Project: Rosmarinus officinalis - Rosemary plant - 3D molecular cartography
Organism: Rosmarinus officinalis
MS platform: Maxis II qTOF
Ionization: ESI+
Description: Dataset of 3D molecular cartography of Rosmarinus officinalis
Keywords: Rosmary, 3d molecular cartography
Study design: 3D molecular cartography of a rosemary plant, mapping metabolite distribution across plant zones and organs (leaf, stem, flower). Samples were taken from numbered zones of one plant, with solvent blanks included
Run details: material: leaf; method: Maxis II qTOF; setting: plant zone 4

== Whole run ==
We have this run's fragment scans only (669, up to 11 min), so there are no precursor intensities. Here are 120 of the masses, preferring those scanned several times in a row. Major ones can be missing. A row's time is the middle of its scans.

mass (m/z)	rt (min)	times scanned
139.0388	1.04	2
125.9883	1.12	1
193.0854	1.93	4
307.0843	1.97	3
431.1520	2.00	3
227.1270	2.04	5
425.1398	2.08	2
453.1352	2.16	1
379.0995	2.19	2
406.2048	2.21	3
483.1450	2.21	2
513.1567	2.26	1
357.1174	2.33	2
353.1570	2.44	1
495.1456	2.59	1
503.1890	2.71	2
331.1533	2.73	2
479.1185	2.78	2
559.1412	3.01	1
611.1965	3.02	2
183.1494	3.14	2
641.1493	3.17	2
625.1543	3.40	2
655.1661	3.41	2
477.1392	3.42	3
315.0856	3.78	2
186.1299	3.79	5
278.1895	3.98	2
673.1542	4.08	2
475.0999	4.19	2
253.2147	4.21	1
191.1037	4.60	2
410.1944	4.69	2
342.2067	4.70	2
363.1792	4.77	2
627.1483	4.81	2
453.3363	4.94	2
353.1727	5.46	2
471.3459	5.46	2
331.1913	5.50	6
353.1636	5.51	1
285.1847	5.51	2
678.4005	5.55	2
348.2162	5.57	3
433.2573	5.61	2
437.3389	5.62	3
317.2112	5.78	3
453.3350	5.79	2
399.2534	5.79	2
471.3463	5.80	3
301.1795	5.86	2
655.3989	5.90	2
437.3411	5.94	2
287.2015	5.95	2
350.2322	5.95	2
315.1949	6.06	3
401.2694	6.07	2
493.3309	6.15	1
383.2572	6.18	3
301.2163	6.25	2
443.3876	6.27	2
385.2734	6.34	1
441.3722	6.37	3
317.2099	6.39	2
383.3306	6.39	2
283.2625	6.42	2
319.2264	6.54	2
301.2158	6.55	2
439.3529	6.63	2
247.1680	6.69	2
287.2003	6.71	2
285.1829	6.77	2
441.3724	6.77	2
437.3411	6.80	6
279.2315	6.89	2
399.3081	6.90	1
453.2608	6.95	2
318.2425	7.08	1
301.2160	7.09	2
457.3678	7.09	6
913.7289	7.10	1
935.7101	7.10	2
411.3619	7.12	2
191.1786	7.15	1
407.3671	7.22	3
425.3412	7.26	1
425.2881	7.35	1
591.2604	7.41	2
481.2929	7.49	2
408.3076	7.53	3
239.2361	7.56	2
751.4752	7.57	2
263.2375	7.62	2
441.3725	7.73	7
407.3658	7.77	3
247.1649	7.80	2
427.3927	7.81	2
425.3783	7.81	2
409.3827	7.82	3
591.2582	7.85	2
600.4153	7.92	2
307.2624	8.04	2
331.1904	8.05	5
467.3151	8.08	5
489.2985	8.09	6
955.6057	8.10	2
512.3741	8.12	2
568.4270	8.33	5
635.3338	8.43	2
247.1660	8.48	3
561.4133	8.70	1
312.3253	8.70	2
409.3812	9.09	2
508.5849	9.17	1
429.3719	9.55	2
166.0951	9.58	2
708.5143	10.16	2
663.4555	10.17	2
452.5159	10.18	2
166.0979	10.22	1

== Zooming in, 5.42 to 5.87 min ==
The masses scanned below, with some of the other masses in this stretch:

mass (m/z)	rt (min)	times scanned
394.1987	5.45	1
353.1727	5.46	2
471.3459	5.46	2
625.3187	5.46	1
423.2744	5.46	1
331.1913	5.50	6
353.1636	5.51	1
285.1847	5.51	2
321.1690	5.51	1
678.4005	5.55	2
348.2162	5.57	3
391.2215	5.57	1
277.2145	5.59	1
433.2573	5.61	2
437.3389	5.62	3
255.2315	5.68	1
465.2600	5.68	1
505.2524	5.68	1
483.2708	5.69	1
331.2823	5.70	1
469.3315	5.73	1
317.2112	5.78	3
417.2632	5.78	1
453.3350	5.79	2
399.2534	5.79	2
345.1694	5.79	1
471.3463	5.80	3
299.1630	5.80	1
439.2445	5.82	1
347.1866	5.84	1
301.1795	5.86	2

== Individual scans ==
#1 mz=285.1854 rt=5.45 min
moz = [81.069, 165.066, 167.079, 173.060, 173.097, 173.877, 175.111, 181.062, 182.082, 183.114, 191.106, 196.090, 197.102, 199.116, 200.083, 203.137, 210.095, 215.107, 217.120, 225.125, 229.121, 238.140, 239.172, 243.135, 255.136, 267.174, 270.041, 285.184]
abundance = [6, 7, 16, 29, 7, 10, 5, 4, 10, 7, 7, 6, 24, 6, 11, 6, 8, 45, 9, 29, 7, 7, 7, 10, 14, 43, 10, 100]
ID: The ion is C19H25O2+. Possibly formed in the source. Estimated probability 0.93.
Fragment ions: m/z 81.069 C6H9+; m/z 173.060 C11H9O2+; m/z 173.097 C12H13O+; m/z 175.111 C12H15O+; m/z 191.106 C12H15O2+ loss of C7H10; m/z 215.107 C14H15O2+ loss of C5H10; m/z 225.125 C16H17O+ loss of C3H8O; m/z 229.121 C15H17O2+ loss of C4H8; m/z 255.136 C17H19O2+ loss of C2H6; m/z 267.174 C19H23O+ loss of H2O; m/z 285.184 C19H25O2+ precursor

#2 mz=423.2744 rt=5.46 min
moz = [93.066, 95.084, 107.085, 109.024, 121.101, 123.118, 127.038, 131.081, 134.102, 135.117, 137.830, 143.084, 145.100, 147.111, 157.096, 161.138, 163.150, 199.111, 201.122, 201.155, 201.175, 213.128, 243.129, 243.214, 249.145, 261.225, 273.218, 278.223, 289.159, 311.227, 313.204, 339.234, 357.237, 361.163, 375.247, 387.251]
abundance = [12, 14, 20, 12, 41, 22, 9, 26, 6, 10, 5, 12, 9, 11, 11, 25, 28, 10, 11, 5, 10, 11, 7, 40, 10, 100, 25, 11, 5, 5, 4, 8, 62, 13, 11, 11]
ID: Neutral losses: 2 H2O to 387.251. By mass alone: 161.138 C6H17N4O+, 147.111 C6H15N2O2+, 135.117 C10H15+, 131.081 C5H11N2O2+, 123.118 C9H15+, 121.101 C9H13+. No formula scored well. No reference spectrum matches.

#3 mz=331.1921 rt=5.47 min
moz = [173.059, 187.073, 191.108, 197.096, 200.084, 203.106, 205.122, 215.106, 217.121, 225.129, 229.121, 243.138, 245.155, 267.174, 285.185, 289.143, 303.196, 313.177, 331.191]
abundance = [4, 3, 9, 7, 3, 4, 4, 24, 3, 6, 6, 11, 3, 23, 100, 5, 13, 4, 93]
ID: carnosol, C20H26O4, [M+H]+, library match (level 2). SMILES CC(C)c1cc2c(c(O)c1O)C13CCCC(C)(C)C1CC2OC3=O. (Prenol lipids).
Fragment ions: m/z 173.059 C11H9O2+; m/z 191.108 C12H15O2+; m/z 197.096 C14H13O+; m/z 203.106 C13H15O2+; m/z 205.122 C13H17O2+; m/z 215.106 C14H15O2+; m/z 217.121 C14H17O2+; m/z 225.129 C16H17O+; m/z 229.121 C15H17O2+; m/z 243.138 C16H19O2+ loss of C4H8O2; m/z 245.155 C16H21O2+ loss of C4H6O2; m/z 267.174 C19H23O+ loss of CH2O2 + H2O; m/z 285.185 C19H25O2+ loss of CH2O2; m/z 289.143 C17H21O4+ loss of C3H6; m/z 303.196 C19H27O3+ loss of CO; m/z 313.177 C20H25O3+ loss of H2O; m/z 331.191 C20H27O4+ precursor

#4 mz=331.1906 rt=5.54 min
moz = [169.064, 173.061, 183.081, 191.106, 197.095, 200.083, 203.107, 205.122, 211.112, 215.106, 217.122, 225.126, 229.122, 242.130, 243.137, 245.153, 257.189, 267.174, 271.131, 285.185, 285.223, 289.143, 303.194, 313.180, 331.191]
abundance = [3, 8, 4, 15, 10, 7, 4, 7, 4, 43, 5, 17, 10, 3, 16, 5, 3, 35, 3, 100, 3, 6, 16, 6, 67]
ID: Neutral formula C20H26O4 ([M+H]+); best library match carnosol, SMILES CC(C)c1cc2c(c(O)c1O)C13CCCC(C)(C)C1CC2OC3=O. Class: Lipids and lipid-like molecules > Prenol lipids.
Fragment ions: m/z 169.064 C12H9O+; m/z 173.061 C11H9O2+; m/z 183.081 C13H11O+; m/z 191.106 C12H15O2+; m/z 197.095 C14H13O+; m/z 203.107 C13H15O2+; m/z 205.122 C13H17O2+; m/z 211.112 C15H15O+; m/z 215.106 C14H15O2+; m/z 217.122 C14H17O2+; m/z 225.126 C16H17O+; m/z 229.122 C15H17O2+; m/z 243.137 C16H19O2+ loss of C4H8O2; m/z 245.153 C16H21O2+ loss of C4H6O2; m/z 257.189 C18H25O+ loss of C2H2O3; m/z 267.174 C19H23O+ loss of CH2O2 + H2O; m/z 271.131 C17H19O3+ loss of C3H8O; m/z 285.185 C19H25O2+ loss of CH2O2; m/z 289.143 C17H21O4+ loss of C3H6; m/z 303.194 C19H27O3+ loss of CO; m/z 313.180 C20H25O3+ loss of H2O; m/z 331.191 C20H27O4+ precursor

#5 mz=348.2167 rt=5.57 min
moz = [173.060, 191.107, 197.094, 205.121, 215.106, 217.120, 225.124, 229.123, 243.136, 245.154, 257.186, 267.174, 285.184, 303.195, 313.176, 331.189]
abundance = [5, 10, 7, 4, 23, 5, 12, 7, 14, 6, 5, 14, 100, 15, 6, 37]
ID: Appears at about the same time as scan 3, and together they fit one molecule, C20H26O4, as [M+H]+ there and [M+NH4]+ here. That would make the ion C20H30NO4+.
Fragment ions: m/z 173.060 C11H9O2+; m/z 191.107 C12H15O2+; m/z 205.121 C13H17O2+; m/z 215.106 C14H15O2+; m/z 229.123 C15H17O2+; m/z 243.136 C16H19O2+; m/z 245.154 C16H21O2+; m/z 267.174 C19H23O+; m/z 285.184 C19H25O2+ loss of CH5NO2; m/z 303.195 C19H27O3+ loss of CH3NO; m/z 331.189 C20H27O4+ loss of NH3

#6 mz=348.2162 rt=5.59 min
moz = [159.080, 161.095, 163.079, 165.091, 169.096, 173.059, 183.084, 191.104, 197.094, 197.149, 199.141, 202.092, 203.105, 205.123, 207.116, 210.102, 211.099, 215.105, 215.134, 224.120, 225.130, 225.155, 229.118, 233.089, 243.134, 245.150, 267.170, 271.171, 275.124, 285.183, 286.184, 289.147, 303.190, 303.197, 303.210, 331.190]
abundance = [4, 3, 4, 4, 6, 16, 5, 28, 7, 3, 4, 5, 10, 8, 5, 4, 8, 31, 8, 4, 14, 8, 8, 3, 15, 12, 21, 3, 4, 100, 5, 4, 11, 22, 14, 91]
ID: Elutes with scan 3, and together they fit one molecule, C20H26O4, as [M+H]+ there and [M+NH4]+ here. The ion is then C20H30NO4+.
Fragment ions: m/z 173.059 C11H9O2+; m/z 203.105 C13H15O2+; m/z 205.123 C13H17O2+; m/z 215.105 C14H15O2+; m/z 285.183 C19H25O2+ loss of CH5NO2; m/z 303.197 C19H27O3+ loss of CH3NO; m/z 331.190 C20H27O4+ loss of NH3

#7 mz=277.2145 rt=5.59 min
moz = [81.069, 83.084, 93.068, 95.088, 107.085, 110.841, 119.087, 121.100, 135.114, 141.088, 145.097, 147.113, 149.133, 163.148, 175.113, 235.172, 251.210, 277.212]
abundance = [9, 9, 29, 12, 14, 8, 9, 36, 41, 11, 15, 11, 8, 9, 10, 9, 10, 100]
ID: Ion formula probably C16H30NaO2+. This ion alone may not settle the call. Estimated probability 0.69.
Fragment ions: m/z 81.069 C6H9+; m/z 83.084 C6H11+; m/z 107.085 C8H11+; m/z 119.087 C9H11+; m/z 121.100 C9H13+; m/z 141.088 C6H14NaO2+; m/z 149.133 C11H17+; m/z 163.148 C12H19+; m/z 277.212 C16H30NaO2+ precursor

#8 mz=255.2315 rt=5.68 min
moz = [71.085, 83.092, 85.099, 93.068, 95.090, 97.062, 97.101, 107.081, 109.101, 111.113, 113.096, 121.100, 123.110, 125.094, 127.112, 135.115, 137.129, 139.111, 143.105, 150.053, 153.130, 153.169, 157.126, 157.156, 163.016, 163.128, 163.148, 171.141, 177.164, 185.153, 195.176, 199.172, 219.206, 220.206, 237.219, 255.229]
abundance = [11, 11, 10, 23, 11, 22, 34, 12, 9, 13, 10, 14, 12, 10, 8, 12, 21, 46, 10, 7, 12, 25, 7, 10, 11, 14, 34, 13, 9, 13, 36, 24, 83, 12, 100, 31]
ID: The ion is C16H31O2+.

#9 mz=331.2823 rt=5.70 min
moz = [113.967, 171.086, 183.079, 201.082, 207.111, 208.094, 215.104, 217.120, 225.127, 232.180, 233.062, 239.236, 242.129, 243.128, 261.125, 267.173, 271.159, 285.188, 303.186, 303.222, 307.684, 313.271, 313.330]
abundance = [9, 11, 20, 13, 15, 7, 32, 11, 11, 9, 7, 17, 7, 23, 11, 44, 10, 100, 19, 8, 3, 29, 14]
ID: Neutral losses: H2O to 313.271. No formula scored well. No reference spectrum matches.

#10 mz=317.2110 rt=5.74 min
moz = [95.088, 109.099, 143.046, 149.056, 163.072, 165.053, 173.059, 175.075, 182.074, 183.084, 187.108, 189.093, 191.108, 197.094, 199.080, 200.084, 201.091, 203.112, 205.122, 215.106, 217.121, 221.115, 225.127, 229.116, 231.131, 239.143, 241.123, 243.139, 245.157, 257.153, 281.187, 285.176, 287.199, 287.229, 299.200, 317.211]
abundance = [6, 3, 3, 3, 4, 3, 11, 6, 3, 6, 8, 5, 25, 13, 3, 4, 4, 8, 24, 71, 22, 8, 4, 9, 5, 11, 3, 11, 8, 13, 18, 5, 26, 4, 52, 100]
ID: Ion formula probably C20H29O3+. Estimated probability 0.80.
Fragment ions: m/z 173.059 C11H9O2+; m/z 175.075 C11H11O2+; m/z 191.108 C12H15O2+; m/z 201.091 C13H13O2+; m/z 205.122 C13H17O2+; m/z 215.106 C14H15O2+; m/z 217.121 C14H17O2+; m/z 221.115 C13H17O3+ loss of C7H12; m/z 239.143 C17H19O+; m/z 243.139 C16H19O2+ loss of C4H10O; m/z 257.153 C17H21O2+ loss of C3H8O; m/z 287.199 C19H27O2+ loss of CH2O; m/z 299.200 C20H27O2+ loss of H2O; m/z 317.211 C20H29O3+ precursor

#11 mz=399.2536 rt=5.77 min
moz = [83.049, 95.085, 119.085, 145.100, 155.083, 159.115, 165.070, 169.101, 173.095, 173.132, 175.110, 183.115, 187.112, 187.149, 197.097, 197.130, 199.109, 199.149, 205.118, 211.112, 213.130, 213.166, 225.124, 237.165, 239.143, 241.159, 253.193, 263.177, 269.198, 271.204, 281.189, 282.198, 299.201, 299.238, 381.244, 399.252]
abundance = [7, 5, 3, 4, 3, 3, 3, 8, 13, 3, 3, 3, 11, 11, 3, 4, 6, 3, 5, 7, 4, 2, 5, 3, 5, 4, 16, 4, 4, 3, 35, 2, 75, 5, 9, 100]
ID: The ion is C25H35O4+. Estimated probability 0.99. Likely class: Prenol lipids.
Ranked candidates for C25H36O5 [M+H-H2O]+: vibsanin B, CC(C)=CCCC1(C)C=CC(OC(=O)C=C(C)C)C(C)(O)C=CC(=O)C(CO)=CC1 29%; other 71%
Fragment ions: m/z 83.049 C5H7O+; m/z 95.085 C7H11+; m/z 119.085 C9H11+; m/z 145.100 C11H13+; m/z 169.101 C13H13+; m/z 173.095 C12H13O+; m/z 173.132 C13H17+; m/z 175.110 C12H15O+; m/z 183.115 C14H15+; m/z 187.112 C13H15O+; m/z 187.149 C14H19+; m/z 211.112 C15H15O+; m/z 237.165 C18H21+; m/z 239.143 C17H19O+; m/z 241.159 C17H21O+; m/z 253.193 C19H25+; m/z 263.177 C20H23+; m/z 281.189 C20H25O+; m/z 299.201 C20H27O2+; m/z 299.238 C21H31O+; m/z 381.244 C25H33O3+ loss of H2O; m/z 399.252 C25H35O4+ precursor

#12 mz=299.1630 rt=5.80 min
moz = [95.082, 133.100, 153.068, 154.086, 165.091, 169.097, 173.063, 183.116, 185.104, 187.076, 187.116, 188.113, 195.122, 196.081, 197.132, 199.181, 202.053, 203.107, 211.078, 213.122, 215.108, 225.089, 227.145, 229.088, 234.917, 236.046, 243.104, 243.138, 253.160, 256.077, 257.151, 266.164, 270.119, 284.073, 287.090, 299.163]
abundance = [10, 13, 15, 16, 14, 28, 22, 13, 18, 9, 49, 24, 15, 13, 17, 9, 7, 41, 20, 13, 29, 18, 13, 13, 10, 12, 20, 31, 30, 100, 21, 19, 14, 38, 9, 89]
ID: Ion formula probably C19H23O3+.

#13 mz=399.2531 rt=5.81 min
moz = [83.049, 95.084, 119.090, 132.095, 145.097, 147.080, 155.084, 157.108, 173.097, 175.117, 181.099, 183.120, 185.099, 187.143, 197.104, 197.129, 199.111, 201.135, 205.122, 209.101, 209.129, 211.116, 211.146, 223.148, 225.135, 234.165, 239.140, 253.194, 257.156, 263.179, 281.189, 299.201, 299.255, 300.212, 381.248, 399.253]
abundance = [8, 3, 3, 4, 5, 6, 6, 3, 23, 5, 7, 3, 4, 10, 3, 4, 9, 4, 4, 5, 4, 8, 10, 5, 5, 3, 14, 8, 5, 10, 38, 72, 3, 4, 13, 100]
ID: The ion is C25H35O4+. Estimated probability 0.99. Likely class: Prenol lipids.
Ranked candidates for C25H36O5 [M+H-H2O]+: vibsanin B, CC(C)=CCCC1(C)C=CC(OC(=O)C=C(C)C)C(C)(O)C=CC(=O)C(CO)=CC1 45%; other 55%
Fragment ions: m/z 83.049 C5H7O+; m/z 147.080 C10H11O+; m/z 199.111 C14H15O+; m/z 205.122 C13H17O2+; m/z 211.146 C16H19+; m/z 223.148 C17H19+; m/z 253.194 C19H25+; m/z 263.179 C20H23+; m/z 281.189 C20H25O+; m/z 299.201 C20H27O2+; m/z 399.253 C25H35O4+ precursor

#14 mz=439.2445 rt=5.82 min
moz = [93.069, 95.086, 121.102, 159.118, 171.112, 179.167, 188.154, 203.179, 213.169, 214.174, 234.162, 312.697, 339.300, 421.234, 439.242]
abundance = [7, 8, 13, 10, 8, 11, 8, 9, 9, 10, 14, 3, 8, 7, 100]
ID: The ion is C25H36NaO5+. This ion alone may not settle the call. Estimated probability 0.91.
Fragment ions: m/z 93.069 C7H9+; m/z 95.086 C7H11+; m/z 121.102 C9H13+; m/z 203.179 C15H23+; m/z 421.234 C25H34NaO4+ loss of H2O; m/z 439.242 C25H36NaO5+ precursor

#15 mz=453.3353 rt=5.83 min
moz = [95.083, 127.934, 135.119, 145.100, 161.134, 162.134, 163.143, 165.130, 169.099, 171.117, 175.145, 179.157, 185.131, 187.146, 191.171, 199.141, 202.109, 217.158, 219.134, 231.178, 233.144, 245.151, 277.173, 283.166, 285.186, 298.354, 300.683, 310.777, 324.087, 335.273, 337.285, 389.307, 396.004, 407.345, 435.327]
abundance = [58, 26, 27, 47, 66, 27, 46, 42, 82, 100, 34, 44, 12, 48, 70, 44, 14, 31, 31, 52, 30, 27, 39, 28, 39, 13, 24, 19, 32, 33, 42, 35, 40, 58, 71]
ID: By mass alone: 171.117 C13H15+, 163.143 C7H19N2O2+. No formula scored well. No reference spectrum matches.

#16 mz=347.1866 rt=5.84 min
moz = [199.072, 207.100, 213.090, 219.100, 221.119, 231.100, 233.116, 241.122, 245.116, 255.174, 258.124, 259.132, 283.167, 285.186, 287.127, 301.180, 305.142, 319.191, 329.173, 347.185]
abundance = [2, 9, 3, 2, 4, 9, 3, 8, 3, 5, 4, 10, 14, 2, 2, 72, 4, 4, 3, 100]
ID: Likely formula C20H26O5 ([M+H]+, ion C20H27O5+). Estimated probability 0.93.
Fragment ions: m/z 207.100 C12H15O3+; m/z 213.090 C14H13O2+; m/z 231.100 C14H15O3+; m/z 241.122 C16H17O2+; m/z 245.116 C15H17O3+; m/z 255.174 C18H23O+ loss of C2H4O4; m/z 259.132 C16H19O3+ loss of C4H8O2; m/z 283.167 C19H23O2+ loss of CH2O2 + H2O; m/z 301.180 C19H25O3+ loss of CH2O2; m/z 319.191 C19H27O4+ loss of CO; m/z 329.173 C20H25O4+ loss of H2O; m/z 347.185 C20H27O5+ precursor

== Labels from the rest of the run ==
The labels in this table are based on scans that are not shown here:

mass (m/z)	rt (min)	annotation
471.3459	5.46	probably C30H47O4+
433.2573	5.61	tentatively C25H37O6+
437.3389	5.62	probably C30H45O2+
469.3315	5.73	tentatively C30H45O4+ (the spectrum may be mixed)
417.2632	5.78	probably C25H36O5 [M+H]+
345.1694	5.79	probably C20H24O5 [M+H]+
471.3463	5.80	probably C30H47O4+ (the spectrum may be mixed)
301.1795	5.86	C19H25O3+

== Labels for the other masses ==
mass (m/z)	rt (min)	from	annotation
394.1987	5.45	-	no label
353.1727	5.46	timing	probably [M+Na]+ of the molecule that gives 331.1913 (putatively carnosol)
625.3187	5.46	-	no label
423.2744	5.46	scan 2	no label
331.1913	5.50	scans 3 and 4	putatively carnosol, C20H26O4 [M+H]+
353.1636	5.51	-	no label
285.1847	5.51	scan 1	C19H25O2+
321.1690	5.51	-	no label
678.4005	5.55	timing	probably [2M+NH4]+ of the molecule that gives 331.1913 (putatively carnosol)
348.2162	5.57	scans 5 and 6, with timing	probably [M+NH4]+ of the molecule that gives 331.1913 (putatively carnosol)
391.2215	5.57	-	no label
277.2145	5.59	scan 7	tentatively C16H30NaO2+
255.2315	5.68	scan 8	probably C16H31O2+
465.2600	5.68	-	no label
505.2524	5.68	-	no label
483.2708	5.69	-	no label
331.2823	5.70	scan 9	no label
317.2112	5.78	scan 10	tentatively C20H29O3+
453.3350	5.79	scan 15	no label
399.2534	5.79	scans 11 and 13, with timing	probably [M+H-H2O]+ of the molecule that gives 417.2632 (C25H36O5)
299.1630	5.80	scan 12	tentatively C19H23O3+
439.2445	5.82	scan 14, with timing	probably [M+Na]+ of the molecule that gives 417.2632 (C25H36O5)
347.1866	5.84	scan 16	probably C20H26O5 [M+H]+

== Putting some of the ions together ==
- At 5.50 min, 4 masses probably come from one molecule, putatively carnosol (C20H26O4): 331.1913 [M+H]+, 353.1727 [M+Na]+, 348.2162 [M+NH4]+ and 678.4005 [2M+NH4]+.
- At 5.78 min, 3 masses probably come from one molecule, C25H36O5: 417.2632 [M+H]+, 439.2445 [M+Na]+ and 399.2534 [M+H-H2O]+.